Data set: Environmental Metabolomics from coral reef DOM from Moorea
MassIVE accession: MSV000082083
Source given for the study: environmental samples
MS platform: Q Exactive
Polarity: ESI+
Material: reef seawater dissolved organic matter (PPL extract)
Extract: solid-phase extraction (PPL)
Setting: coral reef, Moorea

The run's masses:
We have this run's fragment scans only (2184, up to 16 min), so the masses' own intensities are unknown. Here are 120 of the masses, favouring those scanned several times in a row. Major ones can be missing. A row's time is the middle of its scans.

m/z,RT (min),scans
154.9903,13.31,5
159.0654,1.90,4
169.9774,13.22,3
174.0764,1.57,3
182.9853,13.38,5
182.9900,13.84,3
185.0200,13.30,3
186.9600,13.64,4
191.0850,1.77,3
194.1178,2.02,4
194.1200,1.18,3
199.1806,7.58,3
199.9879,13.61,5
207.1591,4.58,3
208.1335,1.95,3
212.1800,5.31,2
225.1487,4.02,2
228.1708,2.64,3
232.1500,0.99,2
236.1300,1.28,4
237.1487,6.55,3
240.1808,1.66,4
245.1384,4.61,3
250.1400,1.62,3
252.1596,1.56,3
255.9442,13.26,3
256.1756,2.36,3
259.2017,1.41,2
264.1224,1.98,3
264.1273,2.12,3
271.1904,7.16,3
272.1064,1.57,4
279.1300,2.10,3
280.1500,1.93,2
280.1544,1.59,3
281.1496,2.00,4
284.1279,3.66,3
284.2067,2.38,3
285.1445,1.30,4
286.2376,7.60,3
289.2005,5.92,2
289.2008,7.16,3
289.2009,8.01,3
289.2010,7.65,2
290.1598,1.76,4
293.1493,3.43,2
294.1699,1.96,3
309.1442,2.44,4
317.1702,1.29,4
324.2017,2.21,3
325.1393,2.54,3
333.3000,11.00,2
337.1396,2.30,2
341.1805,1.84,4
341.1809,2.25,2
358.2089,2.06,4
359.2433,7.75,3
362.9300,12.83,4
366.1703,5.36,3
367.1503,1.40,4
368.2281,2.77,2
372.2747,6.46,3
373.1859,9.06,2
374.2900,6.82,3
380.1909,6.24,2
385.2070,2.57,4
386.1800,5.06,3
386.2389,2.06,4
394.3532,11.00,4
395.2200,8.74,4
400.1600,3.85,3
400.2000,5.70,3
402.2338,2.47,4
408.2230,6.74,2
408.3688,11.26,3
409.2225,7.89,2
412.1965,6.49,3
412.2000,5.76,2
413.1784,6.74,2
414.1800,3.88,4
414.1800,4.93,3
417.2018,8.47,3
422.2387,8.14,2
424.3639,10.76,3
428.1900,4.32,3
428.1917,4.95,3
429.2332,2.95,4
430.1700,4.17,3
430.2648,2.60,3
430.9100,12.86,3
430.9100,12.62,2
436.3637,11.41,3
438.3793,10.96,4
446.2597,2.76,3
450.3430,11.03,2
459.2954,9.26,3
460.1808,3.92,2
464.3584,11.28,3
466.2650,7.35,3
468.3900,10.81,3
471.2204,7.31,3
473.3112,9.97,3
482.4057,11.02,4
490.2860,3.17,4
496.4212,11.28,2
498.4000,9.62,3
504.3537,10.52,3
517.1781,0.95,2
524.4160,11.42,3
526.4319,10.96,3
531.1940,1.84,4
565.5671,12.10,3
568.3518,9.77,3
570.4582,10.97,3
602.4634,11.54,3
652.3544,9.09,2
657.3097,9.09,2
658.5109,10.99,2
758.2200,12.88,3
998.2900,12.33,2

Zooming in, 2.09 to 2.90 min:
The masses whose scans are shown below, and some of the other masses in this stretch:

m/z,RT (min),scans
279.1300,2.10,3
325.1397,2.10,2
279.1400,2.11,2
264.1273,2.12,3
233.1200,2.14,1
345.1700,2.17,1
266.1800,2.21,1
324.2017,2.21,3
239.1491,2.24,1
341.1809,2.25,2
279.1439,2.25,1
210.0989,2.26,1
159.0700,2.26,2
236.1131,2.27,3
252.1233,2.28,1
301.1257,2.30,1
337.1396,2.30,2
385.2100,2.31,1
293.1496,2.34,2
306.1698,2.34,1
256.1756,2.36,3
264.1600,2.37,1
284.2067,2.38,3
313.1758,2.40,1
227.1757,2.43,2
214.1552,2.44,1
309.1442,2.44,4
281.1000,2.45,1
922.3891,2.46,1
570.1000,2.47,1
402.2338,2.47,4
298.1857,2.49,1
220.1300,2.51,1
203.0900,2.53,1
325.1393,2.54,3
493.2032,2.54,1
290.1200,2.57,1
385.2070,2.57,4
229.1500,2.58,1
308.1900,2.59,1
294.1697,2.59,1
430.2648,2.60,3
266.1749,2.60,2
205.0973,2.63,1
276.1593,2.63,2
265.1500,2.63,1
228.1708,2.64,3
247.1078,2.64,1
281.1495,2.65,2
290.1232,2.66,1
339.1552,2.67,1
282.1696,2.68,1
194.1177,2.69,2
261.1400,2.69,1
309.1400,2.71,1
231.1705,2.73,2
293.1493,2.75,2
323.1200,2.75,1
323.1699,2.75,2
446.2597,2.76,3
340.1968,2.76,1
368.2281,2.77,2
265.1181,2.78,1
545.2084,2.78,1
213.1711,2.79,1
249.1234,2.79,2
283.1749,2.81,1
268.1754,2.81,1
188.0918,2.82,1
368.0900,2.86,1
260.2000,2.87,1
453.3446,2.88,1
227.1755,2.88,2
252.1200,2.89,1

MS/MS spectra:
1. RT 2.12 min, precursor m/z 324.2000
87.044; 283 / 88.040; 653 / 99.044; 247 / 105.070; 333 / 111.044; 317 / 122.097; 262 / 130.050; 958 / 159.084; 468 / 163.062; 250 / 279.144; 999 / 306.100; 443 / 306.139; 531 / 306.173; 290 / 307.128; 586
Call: By mass alone: 122.097 C8H12N+, 111.044 C6H7O2+, 105.070 C8H9+, 99.044 C5H7O2+, 88.040 C3H6NO2+, 87.044 C4H7O2+. No formula scored well. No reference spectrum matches.

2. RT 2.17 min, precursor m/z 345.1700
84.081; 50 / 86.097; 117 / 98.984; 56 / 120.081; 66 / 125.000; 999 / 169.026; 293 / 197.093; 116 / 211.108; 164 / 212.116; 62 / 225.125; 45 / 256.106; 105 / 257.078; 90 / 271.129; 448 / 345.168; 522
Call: By mass alone: 120.081 C8H10N+, 86.097 C5H12N+, 84.081 C5H10N+. No formula scored well. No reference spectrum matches.

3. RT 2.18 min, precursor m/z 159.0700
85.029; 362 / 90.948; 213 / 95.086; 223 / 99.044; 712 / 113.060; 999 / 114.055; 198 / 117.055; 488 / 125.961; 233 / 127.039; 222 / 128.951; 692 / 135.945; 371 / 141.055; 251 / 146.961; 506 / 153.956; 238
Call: Likely inorganic or metal-containing ion. This scan alone may not settle the call. Confidence 0.78.

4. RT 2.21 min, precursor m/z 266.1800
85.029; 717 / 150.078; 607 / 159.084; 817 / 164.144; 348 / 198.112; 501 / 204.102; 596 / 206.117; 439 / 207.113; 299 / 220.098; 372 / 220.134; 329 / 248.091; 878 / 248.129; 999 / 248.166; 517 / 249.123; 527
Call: No formula scored well. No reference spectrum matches.

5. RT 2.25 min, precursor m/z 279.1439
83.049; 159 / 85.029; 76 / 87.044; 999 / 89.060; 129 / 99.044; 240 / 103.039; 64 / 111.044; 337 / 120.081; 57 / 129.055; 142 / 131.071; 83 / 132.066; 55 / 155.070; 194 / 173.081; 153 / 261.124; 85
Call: Candidate ion formulas, none certain: C12H23O7+, score 0.79. The first would be C12H22O7 as [M+H]+. If C12H23O7+: peaks explained: 173.081 C8H13O4+, 131.071 C6H11O3+, 129.055 C6H9O3+, 111.044 C6H7O2+, 103.039 C4H7O3+, 99.044 C5H7O2+, 89.060 C4H9O2+, 87.044 C4H7O2+, 85.029 C4H5O2+, 83.049 C5H7O+. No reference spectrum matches.

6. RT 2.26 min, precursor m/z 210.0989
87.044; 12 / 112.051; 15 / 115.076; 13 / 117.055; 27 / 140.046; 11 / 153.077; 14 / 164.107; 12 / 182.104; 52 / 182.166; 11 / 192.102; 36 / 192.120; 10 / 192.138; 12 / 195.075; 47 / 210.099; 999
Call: C8H12N5O2+; most likely C8H11N5O2 as [M+H]+. No structure assigned. Confidence 0.83.
Peak assignments:
  87.044 C4H7O2+
  112.051 C4H6N3O+ (loss of C4H6N2O)
  140.046 C5H6N3O2+ (loss of C3H6N2)
  153.077 C6H9N4O+ (loss of C2H3NO)
  182.104 C7H12N5O+ (loss of CO)
  195.075 C7H9N5O2+•
  210.099 C8H12N5O2+ (precursor)

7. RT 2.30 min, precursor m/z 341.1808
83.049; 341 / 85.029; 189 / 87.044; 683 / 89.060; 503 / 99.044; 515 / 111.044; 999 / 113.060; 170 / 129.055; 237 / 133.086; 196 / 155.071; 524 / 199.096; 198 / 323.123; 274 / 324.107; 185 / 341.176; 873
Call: Candidate ion formulas, none certain: C14H29O9+, score 0.77. The first would be C14H28O9 as [M+H]+. If C14H29O9+: assigned ions: 155.071 C8H11O3+, 133.086 C6H13O3+, 129.055 C6H9O3+, 113.060 C6H9O2+, 111.044 C6H7O2+, 99.044 C5H7O2+, 89.060 C4H9O2+, 87.044 C4H7O2+, 85.029 C4H5O2+, 83.049 C5H7O+. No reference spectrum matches.

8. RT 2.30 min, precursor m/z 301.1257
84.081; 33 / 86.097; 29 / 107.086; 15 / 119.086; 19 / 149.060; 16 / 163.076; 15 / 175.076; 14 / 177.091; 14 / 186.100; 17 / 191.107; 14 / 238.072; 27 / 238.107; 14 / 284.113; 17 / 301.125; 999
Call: By mass alone: 119.086 C9H11+, 107.086 C8H11+, 86.097 C5H12N+, 84.081 C5H10N+. No formula scored well. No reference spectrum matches.

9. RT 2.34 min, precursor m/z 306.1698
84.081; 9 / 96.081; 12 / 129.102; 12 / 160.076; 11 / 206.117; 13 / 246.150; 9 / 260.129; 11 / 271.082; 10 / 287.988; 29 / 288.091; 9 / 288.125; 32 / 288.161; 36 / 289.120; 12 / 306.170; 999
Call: Tentative composition C17H24NO4+.

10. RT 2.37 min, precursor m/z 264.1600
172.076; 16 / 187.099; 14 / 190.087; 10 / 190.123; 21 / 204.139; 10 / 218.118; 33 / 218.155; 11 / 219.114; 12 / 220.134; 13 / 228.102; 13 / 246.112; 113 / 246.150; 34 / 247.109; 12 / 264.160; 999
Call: Tentative composition C15H22NO3+.

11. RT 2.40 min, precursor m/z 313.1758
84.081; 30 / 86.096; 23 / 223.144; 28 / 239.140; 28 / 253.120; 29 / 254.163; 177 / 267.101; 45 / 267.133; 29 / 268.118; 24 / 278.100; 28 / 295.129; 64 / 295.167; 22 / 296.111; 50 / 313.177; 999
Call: Tentative composition C15H25N2O5+. Confidence 0.75.
Peak assignments:
  84.081 C5H10N+
  86.096 C5H12N+
  223.144 C12H19N2O2+ (loss of C3H6O3)
  239.140 C12H19N2O3+ (loss of C3H6O2)
  254.163 C13H22N2O3+•
  268.118 C13H18NO5+ (loss of C2H7N)
  313.177 C15H25N2O5+ (precursor)

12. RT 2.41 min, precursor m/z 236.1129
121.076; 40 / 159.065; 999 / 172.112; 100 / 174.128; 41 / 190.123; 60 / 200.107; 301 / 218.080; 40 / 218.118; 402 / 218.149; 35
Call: [M+NH4]+ of C9H14O6; best candidate, uncertain: triacetin, CC(=O)OCC(COC(C)=O)OC(C)=O. This scan alone may not settle the call. Confidence 0.57.
Candidates for C9H14O6 [M+NH4]+, with the chance of each:
  triacetin, CC(=O)OCC(COC(C)=O)OC(C)=O, p=0.57
  1,1-diacetyloxypropan-2-yl acetate, CC(=O)OC(C)C(OC(C)=O)OC(C)=O, p=0.09
  3,3-diacetyloxypropyl acetate, CC(=O)OCCC(OC(C)=O)OC(C)=O, p=0.03
  none of these, p=0.31
Peak assignments:
  159.065 C7H11O4+ (loss of C2H7NO2)

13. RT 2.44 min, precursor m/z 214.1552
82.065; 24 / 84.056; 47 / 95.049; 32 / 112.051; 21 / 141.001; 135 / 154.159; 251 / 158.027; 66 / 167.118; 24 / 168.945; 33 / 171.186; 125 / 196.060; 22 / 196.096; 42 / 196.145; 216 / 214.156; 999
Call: Tentative composition C10H20N3O2+.

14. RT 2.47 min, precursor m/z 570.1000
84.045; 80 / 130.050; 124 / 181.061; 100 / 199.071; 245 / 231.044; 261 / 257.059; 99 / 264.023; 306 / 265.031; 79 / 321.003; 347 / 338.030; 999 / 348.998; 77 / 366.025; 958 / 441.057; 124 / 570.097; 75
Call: Precursor loses C5H7NO3 to 441.057. By mass alone: 130.050 C5H8NO3+, 84.045 C4H6NO+. No formula scored well. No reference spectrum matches.

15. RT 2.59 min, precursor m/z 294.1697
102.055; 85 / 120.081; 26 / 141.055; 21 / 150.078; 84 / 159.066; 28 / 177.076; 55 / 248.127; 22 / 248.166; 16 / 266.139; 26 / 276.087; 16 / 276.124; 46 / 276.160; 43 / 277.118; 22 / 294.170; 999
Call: The ion is C16H24NO4+. This scan alone may not settle the call. Confidence 0.97.
Peak assignments:
  102.055 C4H8NO2+
  120.081 C8H10N+
  141.055 C7H9O3+
  159.066 C7H11O4+
  248.166 C15H22NO2+ (loss of CH2O2)
  266.139 C14H20NO4+ (loss of C2H4)
  276.160 C16H22NO3+ (loss of H2O)
  294.170 C16H24NO4+ (precursor)

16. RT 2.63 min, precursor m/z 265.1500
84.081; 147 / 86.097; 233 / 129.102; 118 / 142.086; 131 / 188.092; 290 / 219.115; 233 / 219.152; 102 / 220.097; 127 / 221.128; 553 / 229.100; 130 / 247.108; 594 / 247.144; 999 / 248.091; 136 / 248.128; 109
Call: By mass alone: 129.102 C6H13N2O+, 86.097 C5H12N+, 84.081 C5H10N+. No formula scored well. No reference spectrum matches.

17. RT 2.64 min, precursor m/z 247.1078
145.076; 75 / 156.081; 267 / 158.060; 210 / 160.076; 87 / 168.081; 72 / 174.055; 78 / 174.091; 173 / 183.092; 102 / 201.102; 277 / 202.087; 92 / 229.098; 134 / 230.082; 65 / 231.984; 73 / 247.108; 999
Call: The ion is C13H15N2O3+. Confidence 0.99.
Peak assignments:
  145.076 C9H9N2+
  156.081 C11H10N+ (loss of C2H5NO3)
  158.060 C10H8NO+ (loss of C3H7NO2)
  160.076 C10H10NO+ (loss of C3H5NO2)
  168.081 C12H10N+ (loss of CH5NO3)
  174.055 C10H8NO2+ (loss of C3H7NO)
  174.091 C11H12NO+ (loss of C2H3NO2)
  183.092 C12H11N2+ (loss of CH2O2 + H2O)
  201.102 C12H13N2O+ (loss of CH2O2)
  229.098 C13H13N2O2+ (loss of H2O)
  230.082 C13H12NO3+ (loss of NH3)
  247.108 C13H15N2O3+ (precursor)

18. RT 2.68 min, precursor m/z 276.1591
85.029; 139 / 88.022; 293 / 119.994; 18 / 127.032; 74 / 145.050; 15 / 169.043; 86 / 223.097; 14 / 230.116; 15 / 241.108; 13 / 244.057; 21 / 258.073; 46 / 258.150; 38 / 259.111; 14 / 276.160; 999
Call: The ion is C16H22NO3+.

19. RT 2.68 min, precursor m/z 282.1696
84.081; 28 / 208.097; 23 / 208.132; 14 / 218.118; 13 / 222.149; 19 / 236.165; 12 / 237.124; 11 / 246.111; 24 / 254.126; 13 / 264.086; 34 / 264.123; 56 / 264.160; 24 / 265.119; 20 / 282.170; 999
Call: C15H24NO4+; most likely C15H23NO4 as [M+H]+. No structure assigned.

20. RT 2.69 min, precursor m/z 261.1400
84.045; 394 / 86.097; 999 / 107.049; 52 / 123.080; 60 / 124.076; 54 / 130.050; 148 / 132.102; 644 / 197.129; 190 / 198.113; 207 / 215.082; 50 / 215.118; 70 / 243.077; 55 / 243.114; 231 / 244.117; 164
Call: By mass alone: 86.097 C5H12N+, 84.045 C4H6NO+. No formula scored well. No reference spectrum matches.

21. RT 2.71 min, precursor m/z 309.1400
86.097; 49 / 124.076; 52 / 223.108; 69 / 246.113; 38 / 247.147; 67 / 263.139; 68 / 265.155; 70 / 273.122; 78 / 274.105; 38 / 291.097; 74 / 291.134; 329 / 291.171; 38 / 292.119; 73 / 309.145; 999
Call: Likely metal adduct ion. Confidence 0.69.

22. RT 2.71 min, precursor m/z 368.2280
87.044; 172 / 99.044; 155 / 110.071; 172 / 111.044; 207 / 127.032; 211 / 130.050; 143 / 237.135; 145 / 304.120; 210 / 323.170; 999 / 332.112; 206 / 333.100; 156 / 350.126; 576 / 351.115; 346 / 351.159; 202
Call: Precursor loses C2H7N to 323.170. By mass alone: 130.050 C5H8NO3+, 111.044 C6H7O2+, 110.071 C5H8N3+, 99.044 C5H7O2+, 87.044 C4H7O2+. No formula scored well. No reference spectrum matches.

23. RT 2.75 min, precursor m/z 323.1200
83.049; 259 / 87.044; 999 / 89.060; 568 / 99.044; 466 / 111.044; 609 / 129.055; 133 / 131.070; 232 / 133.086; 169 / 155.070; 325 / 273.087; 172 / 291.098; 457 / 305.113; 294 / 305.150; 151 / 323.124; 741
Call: By mass alone: 155.070 C8H11O3+, 133.086 C6H13O3+, 131.070 C6H11O3+, 129.055 C6H9O3+, 111.044 C6H7O2+, 99.044 C5H7O2+, 89.060 C4H9O2+, 87.044 C4H7O2+, 83.049 C5H7O+. No formula scored well. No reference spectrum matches.

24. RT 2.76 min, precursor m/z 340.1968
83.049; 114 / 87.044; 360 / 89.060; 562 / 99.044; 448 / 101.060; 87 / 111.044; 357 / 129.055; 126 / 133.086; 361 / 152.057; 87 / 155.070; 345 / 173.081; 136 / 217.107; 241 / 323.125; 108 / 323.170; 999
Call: C14H30NO8+; most likely C14H26O8 as [M+NH4]+. No structure assigned. Confidence 0.96.
Candidates for C14H26O8 [M+NH4]+, with the chance of each:
  OCCOCCOCCOCCOC1COC2C(O)COC12, p=0.44
  none of these, p=0.56
Peak assignments:
  83.049 C5H7O+
  87.044 C4H7O2+
  89.060 C4H9O2+
  99.044 C5H7O2+
  101.060 C5H9O2+
  111.044 C6H7O2+
  129.055 C6H9O3+
  133.086 C6H13O3+
  155.070 C8H11O3+
  173.081 C8H13O4+
  323.170 C14H27O8+ (loss of NH3)

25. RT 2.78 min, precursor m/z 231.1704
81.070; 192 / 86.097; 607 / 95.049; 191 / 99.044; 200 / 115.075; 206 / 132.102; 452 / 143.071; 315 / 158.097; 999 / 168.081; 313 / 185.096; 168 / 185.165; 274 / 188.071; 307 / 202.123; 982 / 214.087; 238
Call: C11H23N2O3+; most likely C11H22N2O3 as [M+H]+. No structure assigned. This scan alone may not settle the call. Confidence 0.92.
Peak assignments:
  81.070 C6H9+
  86.097 C5H12N+
  95.049 C6H7O+
  99.044 C5H7O2+
  115.075 C6H11O2+
  132.102 C6H14NO2+ (loss of C5H9NO)
  143.071 C7H11O3+ (loss of C4H12N2)
  185.165 C10H21N2O+ (loss of CH2O2)

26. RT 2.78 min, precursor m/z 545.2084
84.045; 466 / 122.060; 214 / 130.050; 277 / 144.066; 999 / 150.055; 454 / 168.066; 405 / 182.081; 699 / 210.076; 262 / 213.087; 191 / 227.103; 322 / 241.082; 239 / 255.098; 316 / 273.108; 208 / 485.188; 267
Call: Tentative composition C22H33N4O12+. Confidence 0.89.
Peak assignments:
  84.045 C4H6NO+
  122.060 C7H8NO+
  130.050 C5H8NO3+
  144.066 C6H10NO3+
  150.055 C8H8NO2+
  168.066 C8H10NO3+
  182.081 C9H12NO3+
  210.076 C10H12NO4+
  213.087 C9H13N2O4+
  227.103 C10H15N2O4+
  241.082 C10H13N2O5+
  255.098 C11H15N2O5+
  273.108 C11H17N2O6+
  485.188 C20H29N4O10+ (loss of C2H4O2)

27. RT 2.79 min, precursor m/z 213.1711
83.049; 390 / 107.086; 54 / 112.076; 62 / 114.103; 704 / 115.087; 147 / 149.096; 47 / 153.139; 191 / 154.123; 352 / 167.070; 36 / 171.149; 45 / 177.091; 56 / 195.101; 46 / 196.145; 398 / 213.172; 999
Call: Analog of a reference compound (CCCCCCC(=O)NCCCCN=C(N)N); mass difference -30.0470, -C2H6. Ion C10H21N4O+, neutral C10H20N4O. The scaffold is a hypothesis.
Peak assignments:
  83.049 C5H7O+
  112.076 C6H10NO+
  114.103 C5H12N3+ (loss of C5H9NO)
  115.087 C5H11N2O+ (loss of C5H10N2)
  153.139 C9H17N2+ (loss of CH4N2O)
  154.123 C9H16NO+ (loss of CH5N3)
  171.149 C9H19N2O+ (loss of CH2N2)
  196.145 C10H18N3O+ (loss of NH3)
  213.172 C10H21N4O+ (precursor)

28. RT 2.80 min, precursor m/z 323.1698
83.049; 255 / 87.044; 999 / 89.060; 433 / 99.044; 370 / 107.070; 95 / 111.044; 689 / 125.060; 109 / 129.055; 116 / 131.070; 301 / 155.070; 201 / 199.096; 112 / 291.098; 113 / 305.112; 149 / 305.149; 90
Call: Comes out with scan 24, and together they fit one molecule, C14H26O8, as [M+NH4]+ there and [M+H]+ here. Without that clue: By mass alone: 131.070 C6H11O3+, 129.055 C6H9O3+, 111.044 C6H7O2+, 107.070 C4H11O3+, 99.044 C5H7O2+, 89.060 C4H9O2+, 87.044 C4H7O2+, 83.049 C5H7O+. Candidate ion formulas, none certain: C14H27O8+, score 0.48. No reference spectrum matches.

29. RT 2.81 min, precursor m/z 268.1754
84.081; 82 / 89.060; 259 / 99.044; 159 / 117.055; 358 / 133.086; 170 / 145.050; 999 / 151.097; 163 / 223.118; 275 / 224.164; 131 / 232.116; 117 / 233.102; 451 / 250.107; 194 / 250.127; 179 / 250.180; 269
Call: C11H26NO6+; most likely C11H22O6 as [M+NH4]+. No structure assigned. Confidence 0.88.
Peak assignments:
  89.060 C4H9O2+
  99.044 C5H7O2+
  117.055 C5H9O3+
  133.086 C6H13O3+
  145.050 C6H9O4+
  151.097 C6H15O4+
  223.118 C9H19O6+ (loss of C2H7N)

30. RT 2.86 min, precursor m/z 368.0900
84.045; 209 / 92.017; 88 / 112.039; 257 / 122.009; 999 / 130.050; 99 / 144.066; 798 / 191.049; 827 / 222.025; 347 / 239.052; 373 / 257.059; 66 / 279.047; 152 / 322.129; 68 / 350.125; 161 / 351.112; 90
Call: By mass alone: 144.066 C6H10NO3+, 130.050 C5H8NO3+, 112.039 C5H6NO2+, 84.045 C4H6NO+. No formula scored well. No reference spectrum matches.

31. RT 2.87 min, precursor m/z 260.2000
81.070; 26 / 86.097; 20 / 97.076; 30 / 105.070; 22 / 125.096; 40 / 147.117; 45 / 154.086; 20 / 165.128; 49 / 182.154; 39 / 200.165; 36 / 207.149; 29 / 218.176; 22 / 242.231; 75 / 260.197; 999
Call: Precursor loses C6H6 to 182.154. By mass alone: 165.128 C11H17O+, 147.117 C11H15+, 125.096 C8H13O+, 105.070 C8H9+, 86.097 C5H12N+, 81.070 C6H9+. No formula scored well. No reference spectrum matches.

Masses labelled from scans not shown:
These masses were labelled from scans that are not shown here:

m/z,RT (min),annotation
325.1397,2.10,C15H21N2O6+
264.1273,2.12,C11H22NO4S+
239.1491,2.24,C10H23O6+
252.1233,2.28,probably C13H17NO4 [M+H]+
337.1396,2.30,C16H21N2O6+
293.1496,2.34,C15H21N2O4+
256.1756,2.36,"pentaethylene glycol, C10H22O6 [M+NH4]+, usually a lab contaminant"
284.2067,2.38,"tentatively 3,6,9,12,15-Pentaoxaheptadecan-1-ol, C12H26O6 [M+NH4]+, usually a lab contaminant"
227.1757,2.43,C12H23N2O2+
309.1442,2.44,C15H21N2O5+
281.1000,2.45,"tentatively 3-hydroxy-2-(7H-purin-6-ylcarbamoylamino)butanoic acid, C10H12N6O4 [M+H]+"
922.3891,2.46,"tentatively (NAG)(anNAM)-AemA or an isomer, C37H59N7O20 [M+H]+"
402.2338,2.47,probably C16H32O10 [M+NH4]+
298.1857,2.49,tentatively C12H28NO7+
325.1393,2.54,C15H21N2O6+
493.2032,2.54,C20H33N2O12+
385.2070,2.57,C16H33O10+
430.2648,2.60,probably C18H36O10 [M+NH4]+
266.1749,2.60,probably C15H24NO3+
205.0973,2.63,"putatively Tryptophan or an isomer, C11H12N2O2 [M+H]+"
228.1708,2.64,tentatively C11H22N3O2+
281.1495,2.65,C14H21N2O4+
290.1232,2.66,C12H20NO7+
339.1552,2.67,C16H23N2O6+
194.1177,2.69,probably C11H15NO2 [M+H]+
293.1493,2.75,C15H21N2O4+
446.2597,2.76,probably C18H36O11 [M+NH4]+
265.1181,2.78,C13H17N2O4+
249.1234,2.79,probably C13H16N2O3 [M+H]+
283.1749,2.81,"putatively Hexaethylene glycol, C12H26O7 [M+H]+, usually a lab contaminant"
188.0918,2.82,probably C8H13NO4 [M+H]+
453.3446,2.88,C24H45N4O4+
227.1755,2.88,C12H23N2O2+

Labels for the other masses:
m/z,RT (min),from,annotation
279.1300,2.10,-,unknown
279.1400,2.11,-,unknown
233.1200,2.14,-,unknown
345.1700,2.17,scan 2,unknown
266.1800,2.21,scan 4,unknown
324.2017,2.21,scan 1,unknown
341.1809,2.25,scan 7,unknown
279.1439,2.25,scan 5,unknown
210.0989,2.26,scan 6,probably C8H11N5O2 [M+H]+
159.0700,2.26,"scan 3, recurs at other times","probably an inorganic or metal-containing ion (perhaps background, or a peak's tail)"
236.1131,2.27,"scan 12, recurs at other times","tentatively triacetin, C9H14O6 [M+NH4]+ (perhaps background, or a peak's tail)"
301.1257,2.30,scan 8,unknown
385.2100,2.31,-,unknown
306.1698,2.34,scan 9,tentatively C17H24NO4+
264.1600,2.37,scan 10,tentatively C15H22NO3+
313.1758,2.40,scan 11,tentatively C15H25N2O5+
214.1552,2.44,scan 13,tentatively C10H20N3O2+
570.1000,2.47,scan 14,unknown
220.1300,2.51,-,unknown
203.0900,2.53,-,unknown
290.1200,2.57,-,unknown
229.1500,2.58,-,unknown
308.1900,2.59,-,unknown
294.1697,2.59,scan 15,probably C16H24NO4+
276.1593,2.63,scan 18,probably C16H22NO3+
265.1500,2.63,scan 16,unknown
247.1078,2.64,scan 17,C13H15N2O3+
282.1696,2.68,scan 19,probably C15H23NO4 [M+H]+
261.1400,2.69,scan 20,unknown
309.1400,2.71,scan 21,probably a metal adduct ion
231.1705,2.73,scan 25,probably C11H22N2O3 [M+H]+
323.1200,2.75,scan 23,unknown
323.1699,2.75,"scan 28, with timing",probably [M+H]+ of the molecule that gives 340.1968 (C14H26O8)
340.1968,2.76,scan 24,probably C14H26O8 [M+NH4]+
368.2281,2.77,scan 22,unknown
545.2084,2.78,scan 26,tentatively C22H33N4O12+
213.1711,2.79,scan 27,C10H21N4O+
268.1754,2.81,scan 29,probably C11H22O6 [M+NH4]+
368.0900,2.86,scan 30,unknown
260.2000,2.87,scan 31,unknown
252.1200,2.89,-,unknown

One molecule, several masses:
- At 2.76 min, 2 masses probably come from one molecule, C14H26O8: 340.1968 [M+NH4]+ and 323.1699 [M+H]+.